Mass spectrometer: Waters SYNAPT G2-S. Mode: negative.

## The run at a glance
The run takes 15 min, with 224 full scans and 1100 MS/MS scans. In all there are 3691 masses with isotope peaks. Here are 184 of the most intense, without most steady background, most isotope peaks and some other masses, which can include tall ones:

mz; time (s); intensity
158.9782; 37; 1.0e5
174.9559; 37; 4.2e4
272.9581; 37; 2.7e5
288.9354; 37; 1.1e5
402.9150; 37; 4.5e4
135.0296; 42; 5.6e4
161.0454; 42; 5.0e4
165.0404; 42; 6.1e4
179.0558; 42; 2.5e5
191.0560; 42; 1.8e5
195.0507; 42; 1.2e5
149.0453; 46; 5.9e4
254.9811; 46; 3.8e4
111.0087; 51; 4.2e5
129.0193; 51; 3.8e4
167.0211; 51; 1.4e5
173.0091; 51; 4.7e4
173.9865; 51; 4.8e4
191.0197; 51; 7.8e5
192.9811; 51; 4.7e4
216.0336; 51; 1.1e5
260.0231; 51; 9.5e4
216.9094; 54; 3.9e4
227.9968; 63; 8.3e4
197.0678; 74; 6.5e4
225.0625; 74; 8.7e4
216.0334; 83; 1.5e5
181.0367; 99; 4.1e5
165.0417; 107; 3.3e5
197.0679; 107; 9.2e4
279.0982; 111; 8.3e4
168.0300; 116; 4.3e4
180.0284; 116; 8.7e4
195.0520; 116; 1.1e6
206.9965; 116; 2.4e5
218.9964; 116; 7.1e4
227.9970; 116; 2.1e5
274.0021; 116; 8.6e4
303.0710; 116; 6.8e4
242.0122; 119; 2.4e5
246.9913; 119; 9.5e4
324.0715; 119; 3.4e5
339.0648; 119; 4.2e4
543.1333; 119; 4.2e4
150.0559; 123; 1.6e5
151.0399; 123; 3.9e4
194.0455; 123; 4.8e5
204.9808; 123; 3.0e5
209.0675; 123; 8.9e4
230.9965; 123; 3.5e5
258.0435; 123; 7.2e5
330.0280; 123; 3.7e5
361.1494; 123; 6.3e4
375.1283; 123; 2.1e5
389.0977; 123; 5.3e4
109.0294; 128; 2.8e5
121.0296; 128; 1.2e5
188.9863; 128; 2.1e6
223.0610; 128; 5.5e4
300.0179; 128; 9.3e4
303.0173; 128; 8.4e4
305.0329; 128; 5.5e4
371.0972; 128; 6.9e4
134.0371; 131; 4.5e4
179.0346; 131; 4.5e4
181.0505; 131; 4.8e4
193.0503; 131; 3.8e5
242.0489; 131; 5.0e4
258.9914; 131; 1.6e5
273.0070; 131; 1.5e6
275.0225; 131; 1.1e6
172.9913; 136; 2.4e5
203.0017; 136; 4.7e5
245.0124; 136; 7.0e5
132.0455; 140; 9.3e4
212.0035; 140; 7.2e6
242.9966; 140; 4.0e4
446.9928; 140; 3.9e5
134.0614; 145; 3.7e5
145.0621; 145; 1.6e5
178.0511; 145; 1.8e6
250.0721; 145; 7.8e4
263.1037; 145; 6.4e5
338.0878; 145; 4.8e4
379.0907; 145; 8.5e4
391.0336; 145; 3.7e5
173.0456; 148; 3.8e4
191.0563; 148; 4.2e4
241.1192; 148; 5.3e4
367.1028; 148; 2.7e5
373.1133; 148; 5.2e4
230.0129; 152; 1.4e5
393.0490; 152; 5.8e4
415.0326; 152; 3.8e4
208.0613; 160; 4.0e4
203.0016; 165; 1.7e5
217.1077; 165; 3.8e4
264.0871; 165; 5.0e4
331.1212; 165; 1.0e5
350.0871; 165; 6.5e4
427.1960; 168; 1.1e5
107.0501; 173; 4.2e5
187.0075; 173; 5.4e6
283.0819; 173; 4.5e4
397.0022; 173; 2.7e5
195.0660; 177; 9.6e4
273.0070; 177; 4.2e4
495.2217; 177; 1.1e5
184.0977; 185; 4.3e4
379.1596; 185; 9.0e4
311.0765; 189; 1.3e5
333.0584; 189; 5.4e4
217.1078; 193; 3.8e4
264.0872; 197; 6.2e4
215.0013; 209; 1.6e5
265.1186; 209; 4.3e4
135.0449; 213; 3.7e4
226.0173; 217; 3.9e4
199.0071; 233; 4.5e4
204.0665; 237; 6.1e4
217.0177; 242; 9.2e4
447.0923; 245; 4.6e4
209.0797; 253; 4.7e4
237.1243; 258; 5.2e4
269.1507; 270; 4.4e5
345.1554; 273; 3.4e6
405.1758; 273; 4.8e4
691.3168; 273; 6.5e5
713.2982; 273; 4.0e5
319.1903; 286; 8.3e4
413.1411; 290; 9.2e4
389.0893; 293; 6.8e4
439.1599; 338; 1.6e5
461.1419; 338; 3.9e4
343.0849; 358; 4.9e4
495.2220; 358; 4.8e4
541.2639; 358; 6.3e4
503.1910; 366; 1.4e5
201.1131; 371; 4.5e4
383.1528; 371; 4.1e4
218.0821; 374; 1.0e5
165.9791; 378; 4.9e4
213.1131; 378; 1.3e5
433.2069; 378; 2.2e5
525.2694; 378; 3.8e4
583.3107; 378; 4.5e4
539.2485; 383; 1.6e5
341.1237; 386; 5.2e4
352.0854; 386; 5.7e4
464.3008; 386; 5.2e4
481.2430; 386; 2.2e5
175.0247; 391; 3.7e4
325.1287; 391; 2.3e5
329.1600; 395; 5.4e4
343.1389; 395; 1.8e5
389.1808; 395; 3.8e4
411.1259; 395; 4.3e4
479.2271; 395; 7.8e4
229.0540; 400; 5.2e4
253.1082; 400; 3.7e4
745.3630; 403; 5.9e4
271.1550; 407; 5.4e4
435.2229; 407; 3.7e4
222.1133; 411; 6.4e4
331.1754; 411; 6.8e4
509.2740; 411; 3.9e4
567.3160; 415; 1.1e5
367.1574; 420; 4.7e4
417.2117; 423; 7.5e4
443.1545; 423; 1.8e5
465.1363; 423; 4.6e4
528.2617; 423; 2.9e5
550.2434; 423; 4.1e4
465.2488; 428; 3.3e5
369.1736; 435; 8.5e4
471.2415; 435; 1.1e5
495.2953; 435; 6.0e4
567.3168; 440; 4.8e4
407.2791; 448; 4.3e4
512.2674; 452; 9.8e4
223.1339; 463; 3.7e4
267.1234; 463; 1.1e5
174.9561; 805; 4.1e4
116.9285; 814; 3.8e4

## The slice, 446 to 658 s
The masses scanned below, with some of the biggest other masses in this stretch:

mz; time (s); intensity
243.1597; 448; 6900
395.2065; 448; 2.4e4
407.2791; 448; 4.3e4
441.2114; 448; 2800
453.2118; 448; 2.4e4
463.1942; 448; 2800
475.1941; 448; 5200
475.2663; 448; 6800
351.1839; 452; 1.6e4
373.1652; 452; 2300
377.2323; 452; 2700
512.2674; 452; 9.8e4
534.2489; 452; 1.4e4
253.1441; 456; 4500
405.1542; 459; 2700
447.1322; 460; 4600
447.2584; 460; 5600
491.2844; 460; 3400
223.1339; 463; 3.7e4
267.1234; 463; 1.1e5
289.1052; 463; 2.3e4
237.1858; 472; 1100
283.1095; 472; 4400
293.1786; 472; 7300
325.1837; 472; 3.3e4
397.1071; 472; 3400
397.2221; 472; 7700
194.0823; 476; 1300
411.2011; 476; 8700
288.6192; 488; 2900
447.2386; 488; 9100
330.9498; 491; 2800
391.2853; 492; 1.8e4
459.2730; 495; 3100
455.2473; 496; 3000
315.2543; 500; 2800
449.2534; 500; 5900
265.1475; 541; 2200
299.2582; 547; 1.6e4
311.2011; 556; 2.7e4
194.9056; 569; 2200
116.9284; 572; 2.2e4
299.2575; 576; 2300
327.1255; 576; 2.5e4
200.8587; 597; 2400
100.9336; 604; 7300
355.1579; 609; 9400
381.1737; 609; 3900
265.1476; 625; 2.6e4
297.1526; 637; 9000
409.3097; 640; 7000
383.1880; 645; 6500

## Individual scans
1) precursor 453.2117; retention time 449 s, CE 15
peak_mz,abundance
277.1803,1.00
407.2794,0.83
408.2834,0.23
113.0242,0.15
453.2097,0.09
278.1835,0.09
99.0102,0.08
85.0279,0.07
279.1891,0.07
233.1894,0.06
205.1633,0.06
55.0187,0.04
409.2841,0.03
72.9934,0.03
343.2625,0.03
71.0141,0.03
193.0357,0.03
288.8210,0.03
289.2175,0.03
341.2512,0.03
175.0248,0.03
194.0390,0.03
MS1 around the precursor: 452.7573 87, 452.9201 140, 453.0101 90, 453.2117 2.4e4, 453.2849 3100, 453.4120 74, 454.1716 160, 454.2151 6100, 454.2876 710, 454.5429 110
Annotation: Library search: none. No confident formula. Losses from the precursor: C6H8O6 to 277.1803.

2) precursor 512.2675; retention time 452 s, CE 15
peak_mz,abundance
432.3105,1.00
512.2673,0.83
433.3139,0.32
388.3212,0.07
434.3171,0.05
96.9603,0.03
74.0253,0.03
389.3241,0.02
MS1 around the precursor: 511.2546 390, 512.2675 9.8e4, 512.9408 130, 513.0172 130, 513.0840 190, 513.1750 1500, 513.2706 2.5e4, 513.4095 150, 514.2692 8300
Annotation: Sulfoglycolithocholic acid, CC(CCC(=O)NCC(=O)O)C1CCC2C3CCC4CC(OS(=O)(=O)O)CCC4(C)C3CCC12C; C26H43NO7S, [M-H]-. No standard was run.
Peak assignments:
  388.3212 = C25H42NO2-
  432.3105 = C26H42NO4-
  512.2673 = C26H42NO7S- precursor
Ranked candidates for C26H43NO7S [M-H]-:
  0.91 Sulfoglycolithocholic acid, CC(CCC(=O)NCC(=O)O)C1CCC2C3CCC4CC(OS(=O)(=O)O)CCC4(C)C3CCC12C
  0.09 not listed

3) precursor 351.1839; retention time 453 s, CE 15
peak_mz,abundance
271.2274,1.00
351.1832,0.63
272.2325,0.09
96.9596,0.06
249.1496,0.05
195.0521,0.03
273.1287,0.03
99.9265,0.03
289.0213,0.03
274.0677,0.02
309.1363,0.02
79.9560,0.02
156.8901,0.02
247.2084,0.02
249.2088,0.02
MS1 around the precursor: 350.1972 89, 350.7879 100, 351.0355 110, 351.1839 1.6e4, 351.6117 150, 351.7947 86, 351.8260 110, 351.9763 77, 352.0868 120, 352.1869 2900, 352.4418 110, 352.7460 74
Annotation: Tentative composition C16H31O6S-.
Peak assignments:
  96.9596 = HO4S-
  249.1496 = C15H21O3-
  271.2274 = C16H31O3-
  351.1832 = C16H31O6S- precursor
Ranked candidates for C16H32O6S [M-H]-:
  0.10 4-(1-hydroxypentadecyl)-2,2-dioxo-1,3,2-dioxathietan-4-ol, CCCCCCCCCCCCCCC(O)C1(O)OS(=O)(=O)O1
  0.09 2-sulfooxyhexadecanoic acid, CCCCCCCCCCCCCCC(OS(=O)(=O)O)C(=O)O
  0.81 not listed

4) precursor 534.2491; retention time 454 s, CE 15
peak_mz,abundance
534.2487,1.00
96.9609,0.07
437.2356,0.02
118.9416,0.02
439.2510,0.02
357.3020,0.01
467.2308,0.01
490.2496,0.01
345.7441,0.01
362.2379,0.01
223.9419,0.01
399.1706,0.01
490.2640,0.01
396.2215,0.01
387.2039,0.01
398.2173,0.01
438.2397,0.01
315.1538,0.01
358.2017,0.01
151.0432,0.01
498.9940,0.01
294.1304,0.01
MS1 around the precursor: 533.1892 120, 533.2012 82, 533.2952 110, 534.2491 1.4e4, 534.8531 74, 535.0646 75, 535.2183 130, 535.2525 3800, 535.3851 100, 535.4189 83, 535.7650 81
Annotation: Elutes with scan 2, and together they fit one molecule, C26H43NO7S, as [M-H]- there and [M+Na-2H]- here. Tentatively Sulfoglycolithocholic acid, CC(CCC(=O)NCC(=O)O)C1CCC2C3CCC4CC(OS(=O)(=O)O)CCC4(C)C3CCC12C (C26H43NO7S, [M+Na-2H]-). This ion alone may not settle the call.
Peak assignments:
  96.9609 = HO4S-
  151.0432 = C5H11O3S-
  362.2379 = C18H36NO4S-
  490.2640 = C25H41NNaO5S-
  534.2487 = C26H41NNaO7S- precursor

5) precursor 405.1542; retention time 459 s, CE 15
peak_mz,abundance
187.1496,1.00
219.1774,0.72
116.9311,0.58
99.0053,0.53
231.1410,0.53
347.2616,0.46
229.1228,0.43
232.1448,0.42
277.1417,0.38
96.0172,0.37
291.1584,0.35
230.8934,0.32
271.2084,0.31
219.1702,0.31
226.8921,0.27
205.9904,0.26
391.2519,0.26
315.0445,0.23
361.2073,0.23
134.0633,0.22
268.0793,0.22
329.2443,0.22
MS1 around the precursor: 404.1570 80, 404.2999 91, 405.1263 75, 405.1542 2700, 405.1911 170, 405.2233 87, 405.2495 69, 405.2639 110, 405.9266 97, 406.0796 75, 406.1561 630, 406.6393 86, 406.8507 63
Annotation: Tentative composition C19H24F3O6-. This ion alone may not settle the call. Much of the strong signal is not assigned to this ion.

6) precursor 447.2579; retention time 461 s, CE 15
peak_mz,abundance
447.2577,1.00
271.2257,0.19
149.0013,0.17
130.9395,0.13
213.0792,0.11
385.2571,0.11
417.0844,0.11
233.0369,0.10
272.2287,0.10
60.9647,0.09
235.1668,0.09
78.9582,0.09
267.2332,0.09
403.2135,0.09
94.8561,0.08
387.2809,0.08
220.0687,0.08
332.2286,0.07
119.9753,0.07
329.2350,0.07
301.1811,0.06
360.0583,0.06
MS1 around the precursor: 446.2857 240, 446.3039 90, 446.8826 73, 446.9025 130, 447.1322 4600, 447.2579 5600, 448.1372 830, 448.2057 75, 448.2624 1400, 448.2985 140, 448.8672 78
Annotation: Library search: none. No confident formula. Losses from the precursor: C6H8O6 to 271.2257. The spectrum may be mixed.

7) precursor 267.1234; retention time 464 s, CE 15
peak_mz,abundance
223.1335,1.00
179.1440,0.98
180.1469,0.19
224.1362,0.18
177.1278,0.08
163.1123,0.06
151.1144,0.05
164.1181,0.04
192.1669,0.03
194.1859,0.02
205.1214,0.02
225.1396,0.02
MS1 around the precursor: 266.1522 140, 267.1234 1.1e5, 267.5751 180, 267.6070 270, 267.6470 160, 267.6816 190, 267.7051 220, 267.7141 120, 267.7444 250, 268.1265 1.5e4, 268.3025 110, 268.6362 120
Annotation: The ion is C14H19O5-.
Peak assignments:
  151.1144 = C10H15O-
  163.1123 = C11H15O-
  177.1278 = C12H17O-
  179.1440 = C12H19O-
  223.1335 = C13H19O3-

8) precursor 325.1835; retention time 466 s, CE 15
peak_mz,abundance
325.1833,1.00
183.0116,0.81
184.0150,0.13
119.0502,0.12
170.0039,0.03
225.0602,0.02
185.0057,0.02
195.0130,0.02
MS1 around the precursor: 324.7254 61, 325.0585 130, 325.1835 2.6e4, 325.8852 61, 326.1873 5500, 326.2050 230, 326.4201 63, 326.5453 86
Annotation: Level 3: related to the [M-H]- ion of C11-LAS, CCCCCCC(CCCC)c1ccc(S(=O)(=O)O)cc1, with +CH2 (+14.0157 Da). So [M-H]- of C18H30O3S. Likely change: one more CH2 (methylated form or homolog). The scaffold is a hypothesis.
Peak assignments:
  119.0502 = C8H7O-
  183.0116 = C8H7O3S-
  225.0602 = C11H13O3S-
  325.1833 = C18H29O3S- precursor

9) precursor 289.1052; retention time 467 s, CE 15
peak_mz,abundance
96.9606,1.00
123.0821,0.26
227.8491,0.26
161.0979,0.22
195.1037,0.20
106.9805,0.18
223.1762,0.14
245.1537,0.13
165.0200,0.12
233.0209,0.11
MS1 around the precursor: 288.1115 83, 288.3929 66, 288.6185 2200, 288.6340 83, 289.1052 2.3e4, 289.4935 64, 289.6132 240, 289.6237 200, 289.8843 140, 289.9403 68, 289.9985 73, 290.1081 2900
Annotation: The ion is C14H18NaO5-. This ion alone may not settle the call. Much of the strong signal is not assigned to this ion.

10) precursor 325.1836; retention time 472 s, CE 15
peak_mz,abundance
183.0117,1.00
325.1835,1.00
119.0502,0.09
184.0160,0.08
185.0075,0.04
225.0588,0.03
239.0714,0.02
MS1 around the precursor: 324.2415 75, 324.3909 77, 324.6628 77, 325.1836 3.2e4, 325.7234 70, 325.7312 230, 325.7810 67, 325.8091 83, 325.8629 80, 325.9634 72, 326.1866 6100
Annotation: Ion C18H29O3S-, likely [M-H]- of C18H30O3S; structure open. Class: Benzene and substituted derivatives.
Peak assignments:
  119.0502 = C8H7O-
  183.0117 = C8H7O3S-
  325.1835 = C18H29O3S- precursor
Ranked candidates for C18H30O3S [M-H]-:
  0.24 4-dodecan-6-ylbenzenesulfonic acid, CCCCCCC(CCCCC)c1ccc(S(=O)(=O)O)cc1
  0.13 4-dodecan-3-ylbenzenesulfonic acid, CCCCCCCCCC(CC)c1ccc(S(=O)(=O)O)cc1
  0.11 4-dodecan-5-ylbenzenesulfonic acid, CCCCCCCC(CCCC)c1ccc(S(=O)(=O)O)cc1
  0.05 Dodecylbenzenesulfonic acid, CCCCCCCCCCCCc1ccc(S(=O)(=O)O)cc1
  0.04 4-dodecan-4-ylbenzenesulfonic acid, CCCCCCCCC(CCC)c1ccc(S(=O)(=O)O)cc1
  0.43 not listed

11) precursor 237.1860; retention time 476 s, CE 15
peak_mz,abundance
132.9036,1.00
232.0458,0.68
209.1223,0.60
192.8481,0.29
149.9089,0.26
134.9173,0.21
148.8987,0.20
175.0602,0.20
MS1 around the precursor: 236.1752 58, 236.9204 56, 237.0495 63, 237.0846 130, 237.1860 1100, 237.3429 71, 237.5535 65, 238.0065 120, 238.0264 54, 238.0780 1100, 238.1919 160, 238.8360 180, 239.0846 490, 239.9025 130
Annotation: Tentative composition C15H25O2-. Much of the strong signal is not assigned to this ion. The spectrum may be mixed.

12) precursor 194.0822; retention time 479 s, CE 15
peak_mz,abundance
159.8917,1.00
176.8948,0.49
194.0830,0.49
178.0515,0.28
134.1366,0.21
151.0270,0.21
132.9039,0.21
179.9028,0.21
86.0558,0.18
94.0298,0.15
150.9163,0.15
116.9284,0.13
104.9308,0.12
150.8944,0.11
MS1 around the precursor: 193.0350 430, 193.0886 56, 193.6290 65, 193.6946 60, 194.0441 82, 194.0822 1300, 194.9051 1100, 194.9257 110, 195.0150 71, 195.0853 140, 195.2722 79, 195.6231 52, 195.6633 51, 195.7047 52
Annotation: The ion is C10H12NO3-. A better scan would help confirm this. Much of the strong signal is not assigned to this ion.

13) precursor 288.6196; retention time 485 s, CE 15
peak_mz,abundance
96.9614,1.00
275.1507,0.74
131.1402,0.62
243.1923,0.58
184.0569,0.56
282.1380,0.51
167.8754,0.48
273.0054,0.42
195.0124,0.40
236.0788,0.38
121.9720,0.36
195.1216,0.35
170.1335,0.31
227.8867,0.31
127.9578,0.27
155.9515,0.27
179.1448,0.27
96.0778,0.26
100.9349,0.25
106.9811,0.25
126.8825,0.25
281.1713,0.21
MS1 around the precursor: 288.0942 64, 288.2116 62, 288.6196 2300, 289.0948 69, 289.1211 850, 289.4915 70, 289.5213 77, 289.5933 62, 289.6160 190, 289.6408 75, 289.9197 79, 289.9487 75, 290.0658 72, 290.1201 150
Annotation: Reads as multiply charged ion. This ion alone may not settle the call.

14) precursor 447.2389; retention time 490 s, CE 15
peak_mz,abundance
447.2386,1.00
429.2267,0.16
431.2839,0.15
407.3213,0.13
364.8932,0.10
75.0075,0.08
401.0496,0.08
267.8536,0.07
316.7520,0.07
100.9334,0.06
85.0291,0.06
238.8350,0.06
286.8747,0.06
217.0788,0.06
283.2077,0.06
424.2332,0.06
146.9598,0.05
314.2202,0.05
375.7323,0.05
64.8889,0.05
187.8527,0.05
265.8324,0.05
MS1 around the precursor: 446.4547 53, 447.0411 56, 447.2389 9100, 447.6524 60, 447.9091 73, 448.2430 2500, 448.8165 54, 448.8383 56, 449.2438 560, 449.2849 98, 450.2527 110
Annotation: Tentative composition C25H35O7-. A better scan would help confirm this.

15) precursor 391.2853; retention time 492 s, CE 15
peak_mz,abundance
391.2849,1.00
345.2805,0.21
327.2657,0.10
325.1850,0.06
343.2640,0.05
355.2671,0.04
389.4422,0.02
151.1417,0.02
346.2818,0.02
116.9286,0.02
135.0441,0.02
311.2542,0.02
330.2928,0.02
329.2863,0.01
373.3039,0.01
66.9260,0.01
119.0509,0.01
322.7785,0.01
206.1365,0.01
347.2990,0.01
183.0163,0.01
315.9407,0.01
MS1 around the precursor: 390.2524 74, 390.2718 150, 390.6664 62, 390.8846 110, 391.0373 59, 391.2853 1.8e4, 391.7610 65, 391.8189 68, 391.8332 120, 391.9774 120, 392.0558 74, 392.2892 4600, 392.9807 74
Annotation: The ion is C24H39O4-.
Peak assignments:
  119.0509 = C8H7O-
  135.0441 = C8H7O2-
  329.2863 = C23H37O-
  343.2640 = C23H35O2-
  345.2805 = C23H37O2-
  355.2671 = C24H35O2-
  391.2849 = C24H39O4- precursor

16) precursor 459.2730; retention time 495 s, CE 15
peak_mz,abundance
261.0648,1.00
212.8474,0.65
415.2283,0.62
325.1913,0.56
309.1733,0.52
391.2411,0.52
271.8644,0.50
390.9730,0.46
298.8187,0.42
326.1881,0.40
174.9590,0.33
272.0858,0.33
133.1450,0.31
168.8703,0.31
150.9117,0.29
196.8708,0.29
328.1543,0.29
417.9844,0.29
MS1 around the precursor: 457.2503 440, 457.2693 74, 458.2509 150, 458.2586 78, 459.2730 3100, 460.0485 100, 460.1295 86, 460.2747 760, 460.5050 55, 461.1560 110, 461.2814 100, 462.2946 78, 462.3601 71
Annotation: The ion is C25H40NaO6-. This ion alone may not settle the call. Much of the strong signal is not assigned to this ion.

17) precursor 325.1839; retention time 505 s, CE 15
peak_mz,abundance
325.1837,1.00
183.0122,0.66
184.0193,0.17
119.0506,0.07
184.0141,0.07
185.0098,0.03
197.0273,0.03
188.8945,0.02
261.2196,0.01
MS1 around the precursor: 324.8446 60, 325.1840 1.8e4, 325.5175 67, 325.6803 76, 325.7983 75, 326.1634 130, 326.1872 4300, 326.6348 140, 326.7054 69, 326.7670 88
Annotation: Ion C18H29O3S-, likely [M-H]- of C18H30O3S; structure open. Class: Benzene and substituted derivatives.
Peak assignments:
  119.0506 = C8H7O-
  183.0122 = C8H7O3S-
  197.0273 = C9H9O3S-
  325.1837 = C18H29O3S- precursor
Ranked candidates for C18H30O3S [M-H]-:
  0.24 4-dodecan-6-ylbenzenesulfonic acid, CCCCCCC(CCCCC)c1ccc(S(=O)(=O)O)cc1
  0.13 4-dodecan-3-ylbenzenesulfonic acid, CCCCCCCCCC(CC)c1ccc(S(=O)(=O)O)cc1
  0.11 4-dodecan-5-ylbenzenesulfonic acid, CCCCCCCC(CCCC)c1ccc(S(=O)(=O)O)cc1
  0.05 Dodecylbenzenesulfonic acid, CCCCCCCCCCCCc1ccc(S(=O)(=O)O)cc1
  0.04 4-dodecan-4-ylbenzenesulfonic acid, CCCCCCCCC(CCC)c1ccc(S(=O)(=O)O)cc1
  0.43 not listed

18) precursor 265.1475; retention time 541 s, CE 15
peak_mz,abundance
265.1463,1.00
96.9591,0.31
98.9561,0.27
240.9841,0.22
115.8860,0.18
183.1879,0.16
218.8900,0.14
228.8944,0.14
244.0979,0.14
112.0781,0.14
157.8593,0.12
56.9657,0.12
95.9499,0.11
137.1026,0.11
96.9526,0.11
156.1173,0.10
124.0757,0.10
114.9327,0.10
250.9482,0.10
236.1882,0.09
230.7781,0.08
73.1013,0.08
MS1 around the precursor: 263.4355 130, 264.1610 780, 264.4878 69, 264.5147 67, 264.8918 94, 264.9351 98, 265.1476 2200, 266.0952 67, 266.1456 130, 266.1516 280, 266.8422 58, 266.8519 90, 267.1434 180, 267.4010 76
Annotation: Tentative composition C12H25O4S-. A better scan would help confirm this. Much of the strong signal is not assigned to this ion.

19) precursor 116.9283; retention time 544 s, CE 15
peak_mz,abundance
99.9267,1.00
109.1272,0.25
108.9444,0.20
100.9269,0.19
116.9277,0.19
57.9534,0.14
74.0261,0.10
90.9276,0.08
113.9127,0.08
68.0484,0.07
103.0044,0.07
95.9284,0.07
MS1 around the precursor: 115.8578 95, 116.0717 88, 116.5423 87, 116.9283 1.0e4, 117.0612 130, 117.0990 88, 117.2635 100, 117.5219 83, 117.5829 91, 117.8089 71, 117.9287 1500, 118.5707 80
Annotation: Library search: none. No confident formula.

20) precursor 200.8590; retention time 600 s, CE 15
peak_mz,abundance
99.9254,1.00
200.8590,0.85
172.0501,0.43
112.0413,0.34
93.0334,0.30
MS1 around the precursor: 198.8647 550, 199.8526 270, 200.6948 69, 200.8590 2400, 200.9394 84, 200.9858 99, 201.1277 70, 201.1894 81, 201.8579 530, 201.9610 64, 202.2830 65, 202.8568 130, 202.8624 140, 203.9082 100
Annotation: Reads as inorganic or metal-containing ion. A better scan would help confirm this.

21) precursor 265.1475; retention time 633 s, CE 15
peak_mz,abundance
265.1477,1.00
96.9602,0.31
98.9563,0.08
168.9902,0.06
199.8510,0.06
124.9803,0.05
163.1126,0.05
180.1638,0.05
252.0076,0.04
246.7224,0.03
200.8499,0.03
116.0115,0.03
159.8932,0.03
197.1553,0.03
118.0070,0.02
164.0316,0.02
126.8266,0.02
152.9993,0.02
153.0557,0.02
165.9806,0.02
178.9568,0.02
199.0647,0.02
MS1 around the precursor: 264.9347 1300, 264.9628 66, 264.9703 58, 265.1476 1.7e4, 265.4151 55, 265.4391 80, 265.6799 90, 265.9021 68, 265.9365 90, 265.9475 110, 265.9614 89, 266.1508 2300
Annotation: Tentative composition C12H25O4S-.
Peak assignments:
  96.9602 = HO4S-
  163.1126 = C11H15O-
  197.1553 = C12H21O2-
  265.1477 = C12H25O4S- precursor
Ranked candidates for C12H26O4S [M-H]-:
  0.13 Dodecyl sulfate, CCCCCCCCCCCCOS(=O)(=O)O
  0.06 dodecan-5-yl hydrogen sulfate, CCCCCCCC(CCCC)OS(=O)(=O)O
  0.04 dodecan-6-yl hydrogen sulfate, CCCCCCC(CCCCC)OS(=O)(=O)O
  0.04 dodecan-4-yl hydrogen sulfate, CCCCCCCCC(CCC)OS(=O)(=O)O
  0.73 not listed

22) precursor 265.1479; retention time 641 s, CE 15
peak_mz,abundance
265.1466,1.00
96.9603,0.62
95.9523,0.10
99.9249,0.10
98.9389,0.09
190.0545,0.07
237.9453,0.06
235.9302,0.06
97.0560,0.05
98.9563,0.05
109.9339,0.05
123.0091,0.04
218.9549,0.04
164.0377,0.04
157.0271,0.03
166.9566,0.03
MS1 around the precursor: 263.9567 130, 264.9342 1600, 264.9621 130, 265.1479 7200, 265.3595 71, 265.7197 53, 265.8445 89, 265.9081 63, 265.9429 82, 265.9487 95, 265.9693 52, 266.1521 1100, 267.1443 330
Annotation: Tentative composition C12H25O4S-. Class: Organic sulfuric acids and derivatives.
Peak assignments:
  96.9603 = HO4S-
  265.1466 = C12H25O4S- precursor

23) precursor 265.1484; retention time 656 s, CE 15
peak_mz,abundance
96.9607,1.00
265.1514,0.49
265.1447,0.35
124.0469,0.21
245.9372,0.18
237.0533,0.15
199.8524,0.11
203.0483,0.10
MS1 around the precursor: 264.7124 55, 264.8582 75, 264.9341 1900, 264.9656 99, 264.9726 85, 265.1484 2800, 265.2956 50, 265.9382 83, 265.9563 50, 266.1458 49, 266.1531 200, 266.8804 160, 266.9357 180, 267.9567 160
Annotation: Tentative composition C12H25O4S-. The spectrum may be mixed.
Peak assignments:
  96.9607 = HO4S-
Ranked candidates for C12H26O4S [M-H]-:
  0.29 Dodecyl sulfate, CCCCCCCCCCCCOS(=O)(=O)O
  0.71 not listed

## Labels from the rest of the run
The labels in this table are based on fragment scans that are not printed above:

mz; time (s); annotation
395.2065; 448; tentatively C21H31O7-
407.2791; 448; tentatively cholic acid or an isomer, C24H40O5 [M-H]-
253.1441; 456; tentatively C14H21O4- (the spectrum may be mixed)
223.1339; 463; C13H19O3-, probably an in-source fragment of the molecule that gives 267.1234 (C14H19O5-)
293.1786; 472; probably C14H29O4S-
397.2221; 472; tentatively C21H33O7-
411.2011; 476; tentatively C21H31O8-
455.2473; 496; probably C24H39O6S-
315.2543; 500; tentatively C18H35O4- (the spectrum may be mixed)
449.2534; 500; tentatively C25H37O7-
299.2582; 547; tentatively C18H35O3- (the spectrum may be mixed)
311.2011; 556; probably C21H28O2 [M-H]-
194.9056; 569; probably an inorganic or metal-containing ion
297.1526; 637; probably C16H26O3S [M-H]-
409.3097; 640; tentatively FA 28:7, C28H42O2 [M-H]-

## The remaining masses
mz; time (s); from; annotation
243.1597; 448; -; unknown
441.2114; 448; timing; probably [M+HCOO]- of the molecule that gives 395.2065 (tentatively C21H32O7)
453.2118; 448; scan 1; unknown
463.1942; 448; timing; probably [M-H+HCOONa]- of the molecule that gives 395.2065 (tentatively C21H32O7)
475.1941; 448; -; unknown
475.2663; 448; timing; probably [M-H+HCOONa]- of the molecule that gives 407.2791 (tentatively cholic acid or an isomer)
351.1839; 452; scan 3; tentatively C16H31O6S-
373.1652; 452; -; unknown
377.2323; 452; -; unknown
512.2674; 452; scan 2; Sulfoglycolithocholic acid, C26H43NO7S [M-H]-
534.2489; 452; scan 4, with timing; probably [M+Na-2H]- of the molecule that gives 512.2674 (Sulfoglycolithocholic acid)
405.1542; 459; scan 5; tentatively C19H24F3O6- (the spectrum may be mixed)
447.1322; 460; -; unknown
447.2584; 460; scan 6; unknown
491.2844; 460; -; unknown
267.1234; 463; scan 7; C14H19O5-
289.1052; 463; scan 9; probably C14H18NaO5- (the spectrum may be mixed)
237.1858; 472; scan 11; tentatively C15H25O2- (the spectrum may be mixed)
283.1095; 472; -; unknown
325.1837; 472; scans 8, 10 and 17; probably C18H30O3S [M-H]-
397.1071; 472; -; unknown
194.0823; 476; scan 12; probably C10H12NO3- (the spectrum may be mixed)
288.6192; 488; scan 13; probably a multiply charged ion
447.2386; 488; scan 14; tentatively C25H35O7-
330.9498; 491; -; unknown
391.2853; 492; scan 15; C24H39O4-
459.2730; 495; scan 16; probably C25H40NaO6- (the spectrum may be mixed)
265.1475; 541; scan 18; tentatively C12H25O4S- (the spectrum may be mixed)
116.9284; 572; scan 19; unknown
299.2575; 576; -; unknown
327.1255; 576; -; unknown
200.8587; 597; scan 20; probably an inorganic or metal-containing ion
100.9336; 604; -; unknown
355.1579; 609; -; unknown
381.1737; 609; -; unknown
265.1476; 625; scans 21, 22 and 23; tentatively C12H25O4S-
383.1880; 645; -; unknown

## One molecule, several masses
- At 448 s, 2 masses probably come from one molecule, tentatively cholic acid or an isomer (C24H40O5): 407.2791 [M-H]- and 475.2663 [M-H+HCOONa]-.
- At 448 s, 3 masses probably come from one molecule, C21H32O7: 395.2065 [M-H]-, 441.2114 [M+HCOO]- and 463.1942 [M-H+HCOONa]-.
- At 452 s, 2 masses probably come from one molecule, Sulfoglycolithocholic acid (C26H43NO7S): 512.2674 [M-H]- and 534.2489 [M+Na-2H]-.